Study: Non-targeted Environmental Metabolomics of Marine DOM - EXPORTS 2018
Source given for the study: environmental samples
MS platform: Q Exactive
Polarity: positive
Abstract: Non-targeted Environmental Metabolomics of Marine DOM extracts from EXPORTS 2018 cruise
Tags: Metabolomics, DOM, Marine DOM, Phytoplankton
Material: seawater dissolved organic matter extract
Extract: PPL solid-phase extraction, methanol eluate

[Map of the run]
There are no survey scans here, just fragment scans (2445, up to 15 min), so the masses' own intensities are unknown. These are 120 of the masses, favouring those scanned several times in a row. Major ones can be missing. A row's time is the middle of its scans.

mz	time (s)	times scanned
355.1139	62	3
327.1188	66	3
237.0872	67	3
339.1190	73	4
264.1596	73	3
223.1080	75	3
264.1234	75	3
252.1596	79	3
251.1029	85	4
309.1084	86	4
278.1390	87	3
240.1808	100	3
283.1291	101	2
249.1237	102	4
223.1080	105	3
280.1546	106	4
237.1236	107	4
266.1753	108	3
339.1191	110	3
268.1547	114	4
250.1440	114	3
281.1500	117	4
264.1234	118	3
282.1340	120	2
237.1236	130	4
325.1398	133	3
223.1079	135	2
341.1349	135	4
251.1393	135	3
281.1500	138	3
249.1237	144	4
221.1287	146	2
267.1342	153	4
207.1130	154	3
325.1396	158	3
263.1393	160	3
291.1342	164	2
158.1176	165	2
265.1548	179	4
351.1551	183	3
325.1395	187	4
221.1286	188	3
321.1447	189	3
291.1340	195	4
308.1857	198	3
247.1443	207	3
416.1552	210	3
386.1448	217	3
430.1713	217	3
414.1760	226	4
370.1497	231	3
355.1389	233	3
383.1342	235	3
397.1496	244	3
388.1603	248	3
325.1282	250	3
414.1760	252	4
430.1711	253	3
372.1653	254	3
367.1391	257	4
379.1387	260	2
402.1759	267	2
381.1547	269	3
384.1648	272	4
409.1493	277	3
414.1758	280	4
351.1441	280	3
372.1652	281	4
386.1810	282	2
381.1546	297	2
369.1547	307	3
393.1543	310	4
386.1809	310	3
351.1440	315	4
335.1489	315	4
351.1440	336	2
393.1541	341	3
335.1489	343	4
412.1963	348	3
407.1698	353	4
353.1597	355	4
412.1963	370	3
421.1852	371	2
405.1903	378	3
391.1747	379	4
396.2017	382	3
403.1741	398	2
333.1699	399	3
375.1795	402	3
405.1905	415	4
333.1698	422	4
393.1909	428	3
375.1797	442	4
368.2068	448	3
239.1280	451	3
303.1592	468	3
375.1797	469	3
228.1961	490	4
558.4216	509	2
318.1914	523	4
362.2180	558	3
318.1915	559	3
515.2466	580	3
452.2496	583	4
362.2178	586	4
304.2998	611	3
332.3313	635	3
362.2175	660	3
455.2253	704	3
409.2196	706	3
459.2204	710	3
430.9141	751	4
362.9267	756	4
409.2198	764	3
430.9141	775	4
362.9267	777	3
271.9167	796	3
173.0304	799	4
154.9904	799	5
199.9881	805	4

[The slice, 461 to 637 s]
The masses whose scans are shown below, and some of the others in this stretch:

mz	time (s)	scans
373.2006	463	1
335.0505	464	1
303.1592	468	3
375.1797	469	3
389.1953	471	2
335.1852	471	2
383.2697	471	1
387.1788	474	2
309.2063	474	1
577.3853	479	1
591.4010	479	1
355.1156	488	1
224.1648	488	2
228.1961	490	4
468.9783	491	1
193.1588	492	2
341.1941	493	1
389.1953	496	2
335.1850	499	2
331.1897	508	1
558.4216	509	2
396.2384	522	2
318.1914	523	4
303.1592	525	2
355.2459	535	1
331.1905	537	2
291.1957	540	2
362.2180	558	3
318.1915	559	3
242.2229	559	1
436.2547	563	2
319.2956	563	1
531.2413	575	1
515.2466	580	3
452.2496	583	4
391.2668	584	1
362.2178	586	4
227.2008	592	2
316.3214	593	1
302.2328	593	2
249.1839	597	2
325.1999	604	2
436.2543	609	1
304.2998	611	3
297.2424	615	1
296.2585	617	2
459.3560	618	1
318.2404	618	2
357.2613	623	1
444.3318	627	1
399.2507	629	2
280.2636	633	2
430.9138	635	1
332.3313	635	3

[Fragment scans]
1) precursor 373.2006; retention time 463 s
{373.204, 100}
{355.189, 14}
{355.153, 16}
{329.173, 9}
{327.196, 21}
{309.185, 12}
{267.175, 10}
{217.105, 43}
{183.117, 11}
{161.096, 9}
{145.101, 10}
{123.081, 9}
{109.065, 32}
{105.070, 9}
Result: Neutral losses: CH2O2 to 327.196, CH2O2 + H2O to 309.185. Low-mass fragments fit 145.101 C11H13+, 109.065 C7H9O+, 105.070 C8H9+. No formula scored well. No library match.

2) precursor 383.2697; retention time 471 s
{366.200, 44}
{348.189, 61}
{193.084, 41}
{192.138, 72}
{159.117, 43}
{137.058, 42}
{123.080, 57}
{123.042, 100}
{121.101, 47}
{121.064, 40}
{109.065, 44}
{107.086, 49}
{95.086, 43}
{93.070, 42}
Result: The ion is C24H35N2O2+. A better scan would help confirm this.
Peak assignments: m/z 93.070 C7H9+ | m/z 95.086 C7H11+ | m/z 107.086 C8H11+ | m/z 109.065 C7H9O+ | m/z 121.064 C8H9O+ | m/z 121.101 C9H13+ | m/z 159.117 C12H15+ | m/z 192.138 C12H18NO+

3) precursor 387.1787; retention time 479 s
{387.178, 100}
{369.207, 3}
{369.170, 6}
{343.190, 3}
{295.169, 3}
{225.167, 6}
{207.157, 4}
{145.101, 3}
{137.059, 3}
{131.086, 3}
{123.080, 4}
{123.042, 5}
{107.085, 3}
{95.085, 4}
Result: Tentative composition C20H28NaO6+.
Peak assignments: m/z 95.085 C7H11+ | m/z 107.085 C8H11+ | m/z 123.042 C5H8NaO2+ | m/z 131.086 C10H11+ | m/z 145.101 C11H13+ | m/z 295.169 C20H23O2+ | m/z 387.178 precursor

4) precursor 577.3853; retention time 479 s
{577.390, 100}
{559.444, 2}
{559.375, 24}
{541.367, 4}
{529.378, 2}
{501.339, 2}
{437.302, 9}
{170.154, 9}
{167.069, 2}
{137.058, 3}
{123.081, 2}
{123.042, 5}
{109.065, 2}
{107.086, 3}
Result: Neutral losses: H2O to 559.375. Low-mass fragments fit 170.154 C10H20NO+, 109.065 C7H9O+, 107.086 C8H11+. No formula scored well. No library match.

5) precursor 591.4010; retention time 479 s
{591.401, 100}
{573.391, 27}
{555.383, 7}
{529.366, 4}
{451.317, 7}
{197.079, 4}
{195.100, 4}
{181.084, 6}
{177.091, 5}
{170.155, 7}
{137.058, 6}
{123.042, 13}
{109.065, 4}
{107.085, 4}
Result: Neutral losses: H2O to 573.391. Low-mass fragments fit 170.155 C10H20NO+, 109.065 C7H9O+, 107.085 C8H11+. No formula scored well. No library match.

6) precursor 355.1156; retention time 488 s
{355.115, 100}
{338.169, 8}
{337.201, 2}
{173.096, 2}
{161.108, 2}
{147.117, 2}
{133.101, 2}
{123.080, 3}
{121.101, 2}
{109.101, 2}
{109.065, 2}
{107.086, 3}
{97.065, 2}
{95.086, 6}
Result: Tentative composition C18H20NaO6+.
Peak assignments: m/z 95.086 C7H11+ | m/z 97.065 C6H9O+ | m/z 107.086 C8H11+ | m/z 109.065 C7H9O+ | m/z 109.101 C8H13+ | m/z 121.101 C9H13+ | m/z 133.101 C10H13+ | m/z 147.117 C11H15+ | m/z 173.096 C12H13O+ | m/z 355.115 precursor

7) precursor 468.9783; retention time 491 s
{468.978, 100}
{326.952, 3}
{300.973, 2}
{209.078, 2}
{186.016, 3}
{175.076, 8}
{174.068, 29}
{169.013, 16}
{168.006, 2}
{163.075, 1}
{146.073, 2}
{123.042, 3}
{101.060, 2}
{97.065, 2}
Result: Low-mass fragments fit 101.060 C5H9O2+, 97.065 C6H9O+. No formula scored well. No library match.

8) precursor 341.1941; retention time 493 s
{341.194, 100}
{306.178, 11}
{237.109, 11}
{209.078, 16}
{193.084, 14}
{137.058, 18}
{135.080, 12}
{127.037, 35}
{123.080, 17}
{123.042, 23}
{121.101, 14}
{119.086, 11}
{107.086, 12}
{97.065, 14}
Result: Low-mass fragments fit 135.080 C9H11O+, 121.101 C9H13+, 119.086 C9H11+, 107.086 C8H11+, 97.065 C6H9O+. Formula candidates: C16H30NaO6+, score 0.08. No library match.

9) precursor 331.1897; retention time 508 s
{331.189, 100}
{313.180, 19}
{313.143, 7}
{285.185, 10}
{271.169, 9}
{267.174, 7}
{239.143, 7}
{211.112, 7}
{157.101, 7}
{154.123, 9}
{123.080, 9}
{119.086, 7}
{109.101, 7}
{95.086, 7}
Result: Tentative composition C20H27O4+.
Peak assignments: m/z 95.086 C7H11+ | m/z 109.101 C8H13+ | m/z 119.086 C9H11+ | m/z 157.101 C12H13+ | m/z 211.112 C15H15O+ | m/z 239.143 C17H19O+ | m/z 267.174 C19H23O+ | m/z 271.169 C18H23O2+ | m/z 285.185 C19H25O2+ | m/z 313.180 C20H25O3+ | m/z 331.189 precursor

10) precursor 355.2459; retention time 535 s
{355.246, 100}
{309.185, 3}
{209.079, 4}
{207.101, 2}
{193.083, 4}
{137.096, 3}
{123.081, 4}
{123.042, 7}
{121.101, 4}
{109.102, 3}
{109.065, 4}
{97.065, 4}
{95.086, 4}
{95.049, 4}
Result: Low-mass fragments fit 137.096 C9H13O+, 121.101 C9H13+, 109.102 C8H13+, 109.065 C7H9O+, 97.065 C6H9O+, 95.086 C7H11+, 95.049 C6H7O+. No formula scored well. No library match.

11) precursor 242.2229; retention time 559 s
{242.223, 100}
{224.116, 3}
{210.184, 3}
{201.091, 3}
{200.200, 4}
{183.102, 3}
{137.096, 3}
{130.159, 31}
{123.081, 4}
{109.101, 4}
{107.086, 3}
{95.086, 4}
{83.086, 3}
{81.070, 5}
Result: Low-mass fragments fit 130.159 C8H20N+, 109.101 C8H13+, 95.086 C7H11+, 83.086 C6H11+, 81.070 C6H9+. Formula candidates: C13H28N3O+, score 0.32. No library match.

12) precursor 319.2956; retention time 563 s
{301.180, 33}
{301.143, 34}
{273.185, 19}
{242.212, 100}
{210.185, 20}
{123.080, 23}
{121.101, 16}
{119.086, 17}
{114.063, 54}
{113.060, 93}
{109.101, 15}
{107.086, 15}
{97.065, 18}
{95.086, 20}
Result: Low-mass fragments fit 119.086 C9H11+, 113.060 C6H9O2+, 109.101 C8H13+, 107.086 C8H11+, 97.065 C6H9O+, 95.086 C7H11+. No formula scored well. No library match.

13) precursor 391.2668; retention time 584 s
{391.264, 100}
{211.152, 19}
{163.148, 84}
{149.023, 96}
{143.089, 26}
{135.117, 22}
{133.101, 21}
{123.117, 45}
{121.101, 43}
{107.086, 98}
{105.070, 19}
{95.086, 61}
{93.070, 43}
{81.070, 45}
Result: Low-mass fragments fit 163.148 C12H19+, 135.117 C10H15+, 133.101 C10H13+, 123.117 C9H15+, 121.101 C9H13+, 107.086 C8H11+, 105.070 C8H9+, 95.086 C7H11+, 93.070 C7H9+, 81.070 C6H9+. No formula scored well. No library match.

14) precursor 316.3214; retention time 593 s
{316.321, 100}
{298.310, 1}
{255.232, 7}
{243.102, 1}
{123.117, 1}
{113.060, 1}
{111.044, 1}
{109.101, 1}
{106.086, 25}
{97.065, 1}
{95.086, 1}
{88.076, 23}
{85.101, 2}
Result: The ion is C19H42NO2+.
Peak assignments: m/z 85.101 C6H13+ | m/z 109.101 C8H13+ | m/z 298.310 C19H40NO+ | m/z 316.321 precursor

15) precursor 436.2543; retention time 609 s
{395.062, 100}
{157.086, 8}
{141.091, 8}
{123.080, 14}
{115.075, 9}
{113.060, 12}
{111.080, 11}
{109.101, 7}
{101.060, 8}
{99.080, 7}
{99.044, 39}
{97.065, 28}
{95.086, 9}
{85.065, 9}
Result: C20H38NO9+; most likely C20H34O9 as [M+NH4]+. No structure assigned.
Peak assignments: m/z 85.065 C5H9O+ | m/z 95.086 C7H11+ | m/z 97.065 C6H9O+ | m/z 99.044 C5H7O2+ | m/z 99.080 C6H11O+ | m/z 101.060 C5H9O2+ | m/z 109.101 C8H13+ | m/z 111.080 C7H11O+ | m/z 113.060 C6H9O2+ | m/z 115.075 C6H11O2+ | m/z 141.091 C8H13O2+ | m/z 157.086 C8H13O3+

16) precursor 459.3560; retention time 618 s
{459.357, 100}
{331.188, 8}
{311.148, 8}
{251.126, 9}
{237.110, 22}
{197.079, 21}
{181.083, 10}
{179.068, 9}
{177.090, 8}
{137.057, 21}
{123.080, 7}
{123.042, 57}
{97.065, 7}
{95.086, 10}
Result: Low-mass fragments fit 97.065 C6H9O+, 95.086 C7H11+. No formula scored well. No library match.

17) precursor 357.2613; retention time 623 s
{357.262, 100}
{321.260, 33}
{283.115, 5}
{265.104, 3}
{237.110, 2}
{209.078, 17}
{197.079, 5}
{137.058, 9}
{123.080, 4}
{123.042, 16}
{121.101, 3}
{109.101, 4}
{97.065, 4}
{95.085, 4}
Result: Low-mass fragments fit 121.101 C9H13+, 109.101 C8H13+, 97.065 C6H9O+, 95.085 C7H11+. No formula scored well. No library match.

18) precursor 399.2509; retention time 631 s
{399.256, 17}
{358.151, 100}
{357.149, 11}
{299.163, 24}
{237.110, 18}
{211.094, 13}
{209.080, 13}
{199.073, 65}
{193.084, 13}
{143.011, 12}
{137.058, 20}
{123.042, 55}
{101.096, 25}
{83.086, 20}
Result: Tentative composition C18H40O7P+.

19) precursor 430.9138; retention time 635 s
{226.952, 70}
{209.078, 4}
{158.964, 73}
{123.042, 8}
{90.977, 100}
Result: Likely salt cluster ion.

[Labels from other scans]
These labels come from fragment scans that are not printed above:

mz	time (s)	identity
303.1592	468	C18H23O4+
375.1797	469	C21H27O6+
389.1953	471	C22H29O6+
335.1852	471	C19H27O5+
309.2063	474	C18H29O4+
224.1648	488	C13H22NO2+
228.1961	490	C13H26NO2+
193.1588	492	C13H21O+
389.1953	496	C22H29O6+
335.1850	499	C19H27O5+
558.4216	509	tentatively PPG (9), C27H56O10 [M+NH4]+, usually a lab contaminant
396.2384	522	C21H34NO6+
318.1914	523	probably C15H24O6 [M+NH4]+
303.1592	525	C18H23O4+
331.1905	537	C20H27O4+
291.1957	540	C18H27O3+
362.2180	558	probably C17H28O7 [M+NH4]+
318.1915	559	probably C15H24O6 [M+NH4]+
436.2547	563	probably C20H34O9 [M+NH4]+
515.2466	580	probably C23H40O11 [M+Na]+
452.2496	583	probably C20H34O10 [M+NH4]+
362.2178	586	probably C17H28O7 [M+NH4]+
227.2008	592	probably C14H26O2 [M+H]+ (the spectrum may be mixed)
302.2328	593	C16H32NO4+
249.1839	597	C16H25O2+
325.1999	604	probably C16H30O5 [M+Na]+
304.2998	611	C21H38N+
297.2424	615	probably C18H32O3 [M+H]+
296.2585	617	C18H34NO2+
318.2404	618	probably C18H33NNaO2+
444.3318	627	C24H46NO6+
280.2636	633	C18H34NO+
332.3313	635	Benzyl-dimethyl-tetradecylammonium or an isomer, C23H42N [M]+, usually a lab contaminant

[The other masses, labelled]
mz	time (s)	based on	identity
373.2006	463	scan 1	unassigned
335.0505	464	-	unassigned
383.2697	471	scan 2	probably C24H35N2O2+
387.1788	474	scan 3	tentatively C20H28NaO6+
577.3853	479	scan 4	unassigned
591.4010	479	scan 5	unassigned
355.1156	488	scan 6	tentatively C18H20NaO6+
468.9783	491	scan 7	unassigned
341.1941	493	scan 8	unassigned
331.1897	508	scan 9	tentatively C20H27O4+
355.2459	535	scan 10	unassigned
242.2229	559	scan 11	unassigned
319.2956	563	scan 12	unassigned
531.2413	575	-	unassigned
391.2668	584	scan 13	unassigned
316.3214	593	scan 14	C19H42NO2+
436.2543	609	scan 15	probably C20H34O9 [M+NH4]+
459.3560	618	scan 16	unassigned
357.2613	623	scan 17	unassigned
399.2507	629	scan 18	tentatively C18H40O7P+
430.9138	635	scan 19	probably a salt cluster ion